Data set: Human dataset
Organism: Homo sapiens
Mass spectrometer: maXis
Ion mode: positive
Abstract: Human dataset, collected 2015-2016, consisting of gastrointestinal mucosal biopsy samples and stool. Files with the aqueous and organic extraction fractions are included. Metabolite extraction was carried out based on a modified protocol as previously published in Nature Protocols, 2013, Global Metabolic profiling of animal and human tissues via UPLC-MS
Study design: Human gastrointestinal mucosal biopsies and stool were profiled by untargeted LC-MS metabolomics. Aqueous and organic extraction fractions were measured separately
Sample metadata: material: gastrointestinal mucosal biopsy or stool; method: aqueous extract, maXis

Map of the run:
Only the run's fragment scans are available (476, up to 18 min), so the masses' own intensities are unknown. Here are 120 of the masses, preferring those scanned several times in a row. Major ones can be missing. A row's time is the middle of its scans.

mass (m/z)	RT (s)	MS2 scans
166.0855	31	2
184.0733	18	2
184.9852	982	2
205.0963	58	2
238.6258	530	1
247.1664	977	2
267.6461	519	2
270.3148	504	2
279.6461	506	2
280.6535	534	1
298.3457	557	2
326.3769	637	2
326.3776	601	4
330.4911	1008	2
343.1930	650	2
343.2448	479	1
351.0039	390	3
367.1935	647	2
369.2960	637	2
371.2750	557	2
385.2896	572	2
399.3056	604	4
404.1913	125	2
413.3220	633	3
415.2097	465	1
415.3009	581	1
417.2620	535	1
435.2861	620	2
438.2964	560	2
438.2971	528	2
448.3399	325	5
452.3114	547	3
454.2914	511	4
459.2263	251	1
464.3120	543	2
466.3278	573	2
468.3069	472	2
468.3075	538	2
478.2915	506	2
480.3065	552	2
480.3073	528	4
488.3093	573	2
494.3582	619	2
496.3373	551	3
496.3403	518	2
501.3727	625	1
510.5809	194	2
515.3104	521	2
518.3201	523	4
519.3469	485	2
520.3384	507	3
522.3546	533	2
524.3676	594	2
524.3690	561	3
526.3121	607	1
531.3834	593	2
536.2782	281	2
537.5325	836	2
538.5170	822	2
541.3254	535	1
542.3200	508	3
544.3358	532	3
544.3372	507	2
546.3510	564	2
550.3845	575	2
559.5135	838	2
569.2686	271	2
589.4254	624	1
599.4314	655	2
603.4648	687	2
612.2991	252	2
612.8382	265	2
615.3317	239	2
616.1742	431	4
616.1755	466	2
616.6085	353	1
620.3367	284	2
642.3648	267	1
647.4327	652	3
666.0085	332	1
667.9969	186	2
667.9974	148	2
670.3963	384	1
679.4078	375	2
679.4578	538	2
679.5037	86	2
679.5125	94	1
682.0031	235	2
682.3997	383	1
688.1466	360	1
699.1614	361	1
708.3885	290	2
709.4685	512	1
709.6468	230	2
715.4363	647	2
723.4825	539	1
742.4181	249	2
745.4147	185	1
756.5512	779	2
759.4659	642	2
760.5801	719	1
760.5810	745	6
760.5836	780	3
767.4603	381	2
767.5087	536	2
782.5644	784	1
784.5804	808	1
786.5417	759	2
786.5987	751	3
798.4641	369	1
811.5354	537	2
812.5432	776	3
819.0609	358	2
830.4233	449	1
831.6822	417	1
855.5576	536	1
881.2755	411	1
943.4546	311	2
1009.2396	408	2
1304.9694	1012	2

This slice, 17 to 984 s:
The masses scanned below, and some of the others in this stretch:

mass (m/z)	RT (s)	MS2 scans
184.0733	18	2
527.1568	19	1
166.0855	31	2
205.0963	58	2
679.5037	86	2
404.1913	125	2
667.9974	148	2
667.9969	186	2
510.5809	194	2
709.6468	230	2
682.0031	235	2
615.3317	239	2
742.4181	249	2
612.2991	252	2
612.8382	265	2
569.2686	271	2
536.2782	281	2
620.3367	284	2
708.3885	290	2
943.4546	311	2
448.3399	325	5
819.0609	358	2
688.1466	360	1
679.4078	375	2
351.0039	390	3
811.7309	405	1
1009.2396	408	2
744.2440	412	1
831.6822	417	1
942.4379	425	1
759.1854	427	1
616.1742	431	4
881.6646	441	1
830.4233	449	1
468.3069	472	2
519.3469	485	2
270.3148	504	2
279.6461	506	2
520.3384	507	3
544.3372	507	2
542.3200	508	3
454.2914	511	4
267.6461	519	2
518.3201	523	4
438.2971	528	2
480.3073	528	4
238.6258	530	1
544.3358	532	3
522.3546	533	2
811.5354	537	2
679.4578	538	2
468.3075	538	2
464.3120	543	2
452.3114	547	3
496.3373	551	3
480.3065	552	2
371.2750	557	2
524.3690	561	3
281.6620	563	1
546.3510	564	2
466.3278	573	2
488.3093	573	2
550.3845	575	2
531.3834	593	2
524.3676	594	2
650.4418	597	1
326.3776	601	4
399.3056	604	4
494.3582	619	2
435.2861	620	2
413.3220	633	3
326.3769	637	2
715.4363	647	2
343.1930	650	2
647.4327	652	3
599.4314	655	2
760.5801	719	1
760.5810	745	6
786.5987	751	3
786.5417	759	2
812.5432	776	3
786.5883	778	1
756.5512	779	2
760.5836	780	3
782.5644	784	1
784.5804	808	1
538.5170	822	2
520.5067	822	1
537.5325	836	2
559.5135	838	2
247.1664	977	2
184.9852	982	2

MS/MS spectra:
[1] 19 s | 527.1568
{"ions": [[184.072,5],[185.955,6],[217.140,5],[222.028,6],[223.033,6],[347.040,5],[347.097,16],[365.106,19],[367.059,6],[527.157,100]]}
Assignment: Ion C18H32NaO16+, likely [M+Na]+ of C18H32O16; structure open.

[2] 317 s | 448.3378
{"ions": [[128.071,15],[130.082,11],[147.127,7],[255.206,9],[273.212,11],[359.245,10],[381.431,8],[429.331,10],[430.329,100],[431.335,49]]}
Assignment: Composition C27H46NO4+; not identified further. Class: Steroids and steroid derivatives. A better scan would help confirm this.
Peak formulas, by exact mass: 430.329: C27H44NO3+; 128.071: C6H10NO2+

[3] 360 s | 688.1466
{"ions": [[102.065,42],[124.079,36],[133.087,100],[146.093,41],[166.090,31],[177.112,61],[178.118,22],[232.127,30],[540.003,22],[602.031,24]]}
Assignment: Small ions: 102.065 C3H8N3O+.

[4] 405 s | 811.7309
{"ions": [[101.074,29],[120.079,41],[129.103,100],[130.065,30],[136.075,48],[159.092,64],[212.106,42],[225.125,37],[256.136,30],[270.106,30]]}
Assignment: Small ions: 130.065 C9H8N+, 129.103 C6H13N2O+. Often a marker: 130.065 (indole methylene); isomers are possible.

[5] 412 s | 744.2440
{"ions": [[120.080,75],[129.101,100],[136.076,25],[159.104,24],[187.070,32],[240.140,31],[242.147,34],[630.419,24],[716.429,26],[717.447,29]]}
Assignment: Small ions: 136.076 C8H10NO+. Often a marker: 136.076 (tyrosine immonium); isomers are possible.

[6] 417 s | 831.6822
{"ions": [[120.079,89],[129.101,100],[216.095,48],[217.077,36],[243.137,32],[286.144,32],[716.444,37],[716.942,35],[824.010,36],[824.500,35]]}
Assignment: Unassigned.

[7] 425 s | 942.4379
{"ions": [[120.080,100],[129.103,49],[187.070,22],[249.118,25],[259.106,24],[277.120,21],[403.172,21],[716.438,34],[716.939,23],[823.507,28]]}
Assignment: Small ions: 129.103 C6H13N2O+, 120.080 C8H10N+. Often a marker: 120.080 (phenylalanine immonium); isomers are possible.

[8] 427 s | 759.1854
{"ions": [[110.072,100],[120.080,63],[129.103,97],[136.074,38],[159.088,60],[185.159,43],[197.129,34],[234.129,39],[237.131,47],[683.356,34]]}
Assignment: Small ions: 129.103 C6H13N2O+, 120.080 C8H10N+. Often a marker: 120.080 (phenylalanine immonium); isomers are possible.

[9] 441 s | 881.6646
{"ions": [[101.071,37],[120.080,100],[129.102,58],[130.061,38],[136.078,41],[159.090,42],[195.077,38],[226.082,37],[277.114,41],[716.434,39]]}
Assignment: Small ions: 120.080 C8H10N+, 101.071 C4H9N2O+. Often a marker: 120.080 (phenylalanine immonium); isomers are possible.

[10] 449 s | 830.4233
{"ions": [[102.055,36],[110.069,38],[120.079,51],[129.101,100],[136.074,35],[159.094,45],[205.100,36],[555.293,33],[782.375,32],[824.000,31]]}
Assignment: Small ions: 102.055 C4H8NO2+.

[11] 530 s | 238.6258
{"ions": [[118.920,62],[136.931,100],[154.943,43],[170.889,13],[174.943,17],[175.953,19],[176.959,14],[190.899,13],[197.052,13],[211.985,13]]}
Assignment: Unknown.

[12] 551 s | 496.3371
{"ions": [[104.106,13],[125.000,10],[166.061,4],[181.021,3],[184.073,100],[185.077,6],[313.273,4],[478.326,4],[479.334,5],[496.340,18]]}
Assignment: Lipid: LPC 16:0 (C24H50NO7P, [M+H]+). Branching and the place of the chain on the backbone are not determined.
Peak formulas, by exact mass: 496.340: C24H51NO7P+ precursor; 313.273: C19H37O3+; 184.073: C5H15NO4P+; 125.000: C2H6O4P+; 104.106: C5H14NO+

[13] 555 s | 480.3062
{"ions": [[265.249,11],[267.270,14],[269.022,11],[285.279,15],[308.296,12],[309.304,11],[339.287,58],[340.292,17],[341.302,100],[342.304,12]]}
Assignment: LPE 18:1, C23H46NO7P, [M+H]+; lysophosphatidylethanolamine by its class-specific fragments. Double-bond position and branching are not determined.
Peak formulas, by exact mass: 341.302: C21H41O3+; 339.287: C21H39O3+; 308.296: C20H38NO+; 285.279: C18H37O2+

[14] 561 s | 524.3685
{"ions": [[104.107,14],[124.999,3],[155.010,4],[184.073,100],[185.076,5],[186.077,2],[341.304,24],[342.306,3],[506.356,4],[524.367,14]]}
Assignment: Lipid: LPC 18:0 (C26H54NO7P, [M+H]+). Branching and the place of the chain on the backbone are not determined.
Peak formulas, by exact mass: 524.367: C26H55NO7P+ precursor; 506.356: C26H53NO6P+; 341.304: C21H41O3+; 184.073: C5H15NO4P+; 155.010: C3H8O5P+; 104.107: C5H14NO+

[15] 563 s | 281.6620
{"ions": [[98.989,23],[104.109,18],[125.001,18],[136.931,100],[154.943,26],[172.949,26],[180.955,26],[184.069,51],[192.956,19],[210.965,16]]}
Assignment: Reads as inorganic or metal-containing ion. A better scan would help confirm this.

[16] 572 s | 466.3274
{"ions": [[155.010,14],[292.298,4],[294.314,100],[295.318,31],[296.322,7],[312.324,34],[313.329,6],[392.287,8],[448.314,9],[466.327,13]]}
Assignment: Ion C23H49NO6P+, likely [M+H]+ of C23H48NO6P; structure open. Class: Glycerophospholipids.
Candidates for C23H48NO6P [M+H]+, with the chance of each: 0.09 CCCCCCCCC=CCCCCCCCCNCCOP(=O)(O)OCC(O)CO (in silico); 0.91 something else
Peak formulas, by exact mass: 466.327: C23H49NO6P+ precursor; 448.314: C23H47NO5P+; 312.324: C20H42NO+; 294.314: C20H40N+; 292.298: C20H38N+; 155.010: C3H8O5P+

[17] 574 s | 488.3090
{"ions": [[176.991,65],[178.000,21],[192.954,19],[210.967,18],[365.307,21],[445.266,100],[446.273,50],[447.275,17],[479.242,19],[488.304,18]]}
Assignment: Comes out with scan 16, and the two masses fit one molecule, C23H48NO6P, as [M+H]+ there and [M+Na]+ here. A weak lead: LPE O-18:1, C23H48NO6P, [M+Na]+.
Peak formulas, by exact mass: 488.304: C23H48NNaO6P+ precursor; 445.266: C21H43NaO6P+; 176.991: C3H7NaO5P+

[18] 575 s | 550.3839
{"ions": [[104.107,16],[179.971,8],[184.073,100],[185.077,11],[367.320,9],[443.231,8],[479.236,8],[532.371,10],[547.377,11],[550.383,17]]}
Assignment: Level 3: LPC 20:1 | C28H56NO7P | [M+H]+.
Peak formulas, by exact mass: 550.383: C28H57NO7P+ precursor; 532.371: C28H55NO6P+; 367.320: C23H43O3+; 104.107: C5H14NO+

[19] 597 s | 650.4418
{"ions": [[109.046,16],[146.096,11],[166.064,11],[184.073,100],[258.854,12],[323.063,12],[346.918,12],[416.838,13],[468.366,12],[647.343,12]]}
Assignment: Tentative composition C33H65NO9P+. A better scan would help confirm this.

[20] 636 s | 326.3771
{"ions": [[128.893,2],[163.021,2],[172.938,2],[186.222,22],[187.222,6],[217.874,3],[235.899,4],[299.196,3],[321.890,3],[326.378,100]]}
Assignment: [M]+ of C22H48N; a weak lead is Didecyl-dimethylammonium, CCCCCCCCCC[N+](C)(C)CCCCCCCCCC or something close to it.

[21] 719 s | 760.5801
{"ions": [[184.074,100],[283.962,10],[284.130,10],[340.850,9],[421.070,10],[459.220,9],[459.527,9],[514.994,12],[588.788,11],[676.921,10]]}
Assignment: Level 3: PC 34:1 | C42H82NO8P | [M+H]+.

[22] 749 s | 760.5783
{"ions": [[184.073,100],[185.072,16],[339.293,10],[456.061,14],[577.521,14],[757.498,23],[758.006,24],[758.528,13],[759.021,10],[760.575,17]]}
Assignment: Ion C42H83NO8P+, likely [M+H]+ of C42H82NO8P; structure open.
Peak formulas, by exact mass: 760.575: C42H83NO8P+ precursor; 184.073: C5H15NO4P+

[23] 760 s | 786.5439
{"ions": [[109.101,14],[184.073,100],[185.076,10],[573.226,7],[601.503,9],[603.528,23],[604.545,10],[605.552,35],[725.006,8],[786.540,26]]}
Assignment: Small ions: 109.101 C8H13+.

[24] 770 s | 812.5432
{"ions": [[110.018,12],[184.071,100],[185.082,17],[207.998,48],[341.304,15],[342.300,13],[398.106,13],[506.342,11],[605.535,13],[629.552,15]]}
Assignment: Ion C44H79NO10P+, likely [M+H]+ of C44H78NO10P; structure open. Class: Glycerophospholipids.
Peak formulas, by exact mass: 629.552: C41H73O4+; 342.300: C20H40NO3+; 341.304: C21H41O3+; 184.071: C5H15NO4P+

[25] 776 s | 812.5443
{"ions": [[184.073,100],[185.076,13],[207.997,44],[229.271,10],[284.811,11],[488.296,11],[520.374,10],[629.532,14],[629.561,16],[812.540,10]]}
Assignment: Likely the lipid PC 36:5;O2 (C44H78NO10P, [M+H]+).
Peak formulas, by exact mass: 812.540: C44H79NO10P+ precursor; 629.532: C37H73O7+; 520.374: C27H55NO6P+; 184.073: C5H15NO4P+

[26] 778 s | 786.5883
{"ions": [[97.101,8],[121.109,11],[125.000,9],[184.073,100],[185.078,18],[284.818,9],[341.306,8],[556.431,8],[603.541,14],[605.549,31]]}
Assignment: Small ions: 97.101 C7H13+.

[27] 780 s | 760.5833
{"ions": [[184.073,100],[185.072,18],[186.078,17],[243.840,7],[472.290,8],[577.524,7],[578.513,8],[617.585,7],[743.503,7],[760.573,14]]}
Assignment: Fragments are those of a phosphatidylcholine. Mass fits PC 34:1, C42H82NO8P, as [M+H]+.
Peak formulas, by exact mass: 617.585: C41H77O3+; 578.513: C36H68NO4+; 184.073: C5H15NO4P+

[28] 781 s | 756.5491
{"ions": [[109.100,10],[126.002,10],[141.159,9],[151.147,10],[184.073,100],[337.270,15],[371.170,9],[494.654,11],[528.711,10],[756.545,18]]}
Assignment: PC 34:3, C42H78NO8P, [M+H]+; phosphatidylcholine by its class-specific fragments.
Peak formulas, by exact mass: 756.545: C42H79NO8P+ precursor; 337.270: C21H37O3+; 184.073: C5H15NO4P+; 151.147: C11H19+; 109.100: C8H13+

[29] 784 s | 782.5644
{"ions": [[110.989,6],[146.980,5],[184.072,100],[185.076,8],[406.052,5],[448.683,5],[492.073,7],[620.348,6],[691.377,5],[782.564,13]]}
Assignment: Appears at about the same time as scan 27, and together they fit one molecule, C42H82NO8P, as [M+H]+ there and [M+Na]+ here. So this ion is probably C42H82NNaO8P+.
Peak formulas, by exact mass: 782.564: C42H82NNaO8P+ precursor; 146.980: C2H5NaO4P+

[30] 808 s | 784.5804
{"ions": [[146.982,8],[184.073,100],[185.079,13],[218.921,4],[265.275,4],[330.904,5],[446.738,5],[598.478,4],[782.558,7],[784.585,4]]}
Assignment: Ion C44H83NO8P+, likely [M+H]+ of C44H82NO8P; structure open. Class: Glycerophospholipids.

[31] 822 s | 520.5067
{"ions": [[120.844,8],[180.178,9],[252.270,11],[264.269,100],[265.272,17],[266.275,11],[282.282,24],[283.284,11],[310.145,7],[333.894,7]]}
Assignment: The fragments point to ceramide: Cer 18:1;O2/16:0, C34H67NO3, [M+H-H2O]+. Double-bond positions are not determined.
Peak formulas, by exact mass: 264.269: C18H34N+; 252.270: C17H34N+

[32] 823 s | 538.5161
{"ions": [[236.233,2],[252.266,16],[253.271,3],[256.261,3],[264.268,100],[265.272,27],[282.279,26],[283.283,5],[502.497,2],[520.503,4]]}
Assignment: Appears at about the same time as scan 31, and the two masses fit one molecule, C34H67NO3, as [M+H-H2O]+ there and [M+H]+ here. Cer 18:1;O2/16:0, C34H67NO3, [M+H]+; ceramide by its class-specific fragments.
Peak formulas, by exact mass: 520.503: C34H66NO2+; 282.279: C18H36NO+; 264.268: C18H34N+; 252.266: C17H34N+

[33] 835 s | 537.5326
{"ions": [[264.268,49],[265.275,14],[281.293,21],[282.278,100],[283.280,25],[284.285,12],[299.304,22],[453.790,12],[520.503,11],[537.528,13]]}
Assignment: Tentative composition C34H69N2O2+.
Candidates for C34H68N2O2 [M+H]+, with the chance of each: 0.22 N-[2-(hexadecanoylamino)ethyl]hexadecanamide, CCCCCCCCCCCCCCCC(=O)NCCNC(=O)CCCCCCCCCCCCCCC; 0.78 something else
Peak formulas, by exact mass: 537.528: C34H69N2O2+ precursor; 520.503: C34H66NO2+; 299.304: C18H39N2O+; 282.278: C18H36NO+; 281.293: C18H37N2+; 264.268: C18H34N+

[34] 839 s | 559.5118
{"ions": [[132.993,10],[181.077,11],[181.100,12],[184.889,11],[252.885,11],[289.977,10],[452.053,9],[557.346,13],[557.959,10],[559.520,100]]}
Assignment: Tentative composition C34H68N2NaO2+. Another ion of the same compound would help confirm this.

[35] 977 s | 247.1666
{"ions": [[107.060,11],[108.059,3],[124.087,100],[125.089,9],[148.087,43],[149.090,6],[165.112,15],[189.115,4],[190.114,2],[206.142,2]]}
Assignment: Tentative composition C12H19N6+.
Peak formulas, by exact mass: 165.112: C8H13N4+; 148.087: C8H10N3+; 124.087: C6H10N3+; 107.060: C6H7N2+

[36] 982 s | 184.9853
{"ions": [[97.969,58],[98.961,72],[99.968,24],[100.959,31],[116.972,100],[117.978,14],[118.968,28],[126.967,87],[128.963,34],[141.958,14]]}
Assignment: Reads as inorganic or metal-containing ion.

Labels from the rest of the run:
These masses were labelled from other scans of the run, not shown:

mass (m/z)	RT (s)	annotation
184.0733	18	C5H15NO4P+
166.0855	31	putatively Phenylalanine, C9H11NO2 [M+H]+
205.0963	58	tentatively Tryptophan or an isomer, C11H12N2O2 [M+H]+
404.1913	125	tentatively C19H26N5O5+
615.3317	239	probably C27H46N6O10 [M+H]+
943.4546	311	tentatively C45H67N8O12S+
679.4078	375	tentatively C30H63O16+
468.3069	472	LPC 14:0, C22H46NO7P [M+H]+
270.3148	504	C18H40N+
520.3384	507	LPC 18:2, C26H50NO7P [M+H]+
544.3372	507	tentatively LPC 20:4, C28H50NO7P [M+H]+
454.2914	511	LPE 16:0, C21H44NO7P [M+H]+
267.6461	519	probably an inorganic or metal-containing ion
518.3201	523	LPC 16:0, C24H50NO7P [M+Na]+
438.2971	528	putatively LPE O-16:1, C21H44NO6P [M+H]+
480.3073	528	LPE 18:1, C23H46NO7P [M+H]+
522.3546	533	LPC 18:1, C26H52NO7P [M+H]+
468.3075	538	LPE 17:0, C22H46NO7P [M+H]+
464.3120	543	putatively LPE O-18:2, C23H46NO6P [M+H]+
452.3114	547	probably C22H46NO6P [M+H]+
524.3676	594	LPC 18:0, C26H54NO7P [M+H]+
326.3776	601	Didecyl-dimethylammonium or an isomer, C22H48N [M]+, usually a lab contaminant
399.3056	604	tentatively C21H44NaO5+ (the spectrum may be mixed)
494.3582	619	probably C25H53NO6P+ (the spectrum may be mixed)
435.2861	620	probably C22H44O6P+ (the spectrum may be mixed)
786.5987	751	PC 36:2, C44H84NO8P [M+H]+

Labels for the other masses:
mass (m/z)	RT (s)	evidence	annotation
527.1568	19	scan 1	probably C18H32O16 [M+Na]+
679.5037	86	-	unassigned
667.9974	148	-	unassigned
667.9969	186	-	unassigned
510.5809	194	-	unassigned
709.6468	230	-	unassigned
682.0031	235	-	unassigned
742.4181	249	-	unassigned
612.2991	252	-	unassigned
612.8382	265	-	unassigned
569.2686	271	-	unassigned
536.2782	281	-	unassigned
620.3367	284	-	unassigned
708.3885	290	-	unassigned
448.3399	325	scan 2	probably C27H46NO4+
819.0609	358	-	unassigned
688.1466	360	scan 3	unassigned
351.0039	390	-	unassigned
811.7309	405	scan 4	unassigned
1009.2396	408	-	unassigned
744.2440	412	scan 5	unassigned
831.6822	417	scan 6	unassigned
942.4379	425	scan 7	unassigned
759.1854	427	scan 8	unassigned
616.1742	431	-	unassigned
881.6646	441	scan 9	unassigned
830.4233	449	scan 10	unassigned
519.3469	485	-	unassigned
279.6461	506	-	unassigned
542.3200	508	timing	probably [M+Na]+ of the molecule that gives 520.3384 (LPC 18:2)
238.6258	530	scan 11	unassigned
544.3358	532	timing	probably [M+Na]+ of the molecule that gives 522.3546 (LPC 18:1)
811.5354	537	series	probably a PEG-type polymer or detergent, one of a series 44.026 Da apart in neutral mass
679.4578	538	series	probably a PEG-type polymer or detergent, one of a series 44.026 Da apart in neutral mass
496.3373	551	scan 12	LPC 16:0, C24H50NO7P [M+H]+
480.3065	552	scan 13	LPE 18:1, C23H46NO7P [M+H]+
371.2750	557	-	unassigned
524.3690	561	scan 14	LPC 18:0, C26H54NO7P [M+H]+
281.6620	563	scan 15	probably an inorganic or metal-containing ion
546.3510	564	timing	probably [M+Na]+ of the molecule that gives 524.3690 (LPC 18:0)
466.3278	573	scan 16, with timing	probably [M+H]+ of the molecule that gives 488.3093 (tentatively LPE O-18:1)
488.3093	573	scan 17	tentatively LPE O-18:1, C23H48NO6P [M+Na]+
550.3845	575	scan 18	LPC 20:1, C28H56NO7P [M+H]+
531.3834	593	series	probably a PEG-type polymer or detergent, one of a series 44.026 Da apart in neutral mass
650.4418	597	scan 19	tentatively C33H65NO9P+
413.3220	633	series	probably a PEG-type polymer or detergent, one of a series 44.026 Da apart in neutral mass
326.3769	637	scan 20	tentatively Didecyl-dimethylammonium or an isomer, C22H48N [M]+, usually a lab contaminant
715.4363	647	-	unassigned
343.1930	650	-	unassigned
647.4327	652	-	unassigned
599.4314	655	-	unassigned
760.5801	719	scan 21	PC 34:1, C42H82NO8P [M+H]+
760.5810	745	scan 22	probably C42H82NO8P [M+H]+
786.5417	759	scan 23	unassigned
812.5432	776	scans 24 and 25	likely PC 36:5;O2, C44H78NO10P [M+H]+
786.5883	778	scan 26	unassigned
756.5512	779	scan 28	PC 34:3, C42H78NO8P [M+H]+
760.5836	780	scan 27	PC 34:1, C42H82NO8P [M+H]+
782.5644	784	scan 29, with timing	probably [M+Na]+ of the molecule that gives 760.5836 (PC 34:1)
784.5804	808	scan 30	probably C44H82NO8P [M+H]+
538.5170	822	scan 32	Cer 18:1;O2/16:0, C34H67NO3 [M+H]+
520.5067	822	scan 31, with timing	probably [M+H-H2O]+ of the molecule that gives 538.5170 (Cer 18:1;O2/16:0)
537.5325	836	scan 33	tentatively C34H69N2O2+
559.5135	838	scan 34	tentatively C34H68N2NaO2+
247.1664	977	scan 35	tentatively C12H19N6+
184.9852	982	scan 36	probably an inorganic or metal-containing ion

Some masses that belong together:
- At 507 s, 2 masses probably come from one molecule, LPC 18:2 (C26H50NO7P): 520.3384 [M+H]+ and 542.3200 [M+Na]+.
- At 533 s, 2 masses probably come from one molecule, LPC 18:1 (C26H52NO7P): 522.3546 [M+H]+ and 544.3358 [M+Na]+.
- At 561 s, 2 masses probably come from one molecule, LPC 18:0 (C26H54NO7P): 524.3690 [M+H]+ and 546.3510 [M+Na]+.
- At 573 s, 2 masses probably come from one molecule, tentatively LPE O-18:1 (C23H48NO6P): 488.3093 [M+Na]+ and 466.3278 [M+H]+.
- At 780 s, 2 masses probably come from one molecule, PC 34:1 (C42H82NO8P): 760.5836 [M+H]+ and 782.5644 [M+Na]+.
- At 822 s, 2 masses probably come from one molecule, Cer 18:1;O2/16:0 (C34H67NO3): 538.5170 [M+H]+ and 520.5067 [M+H-H2O]+.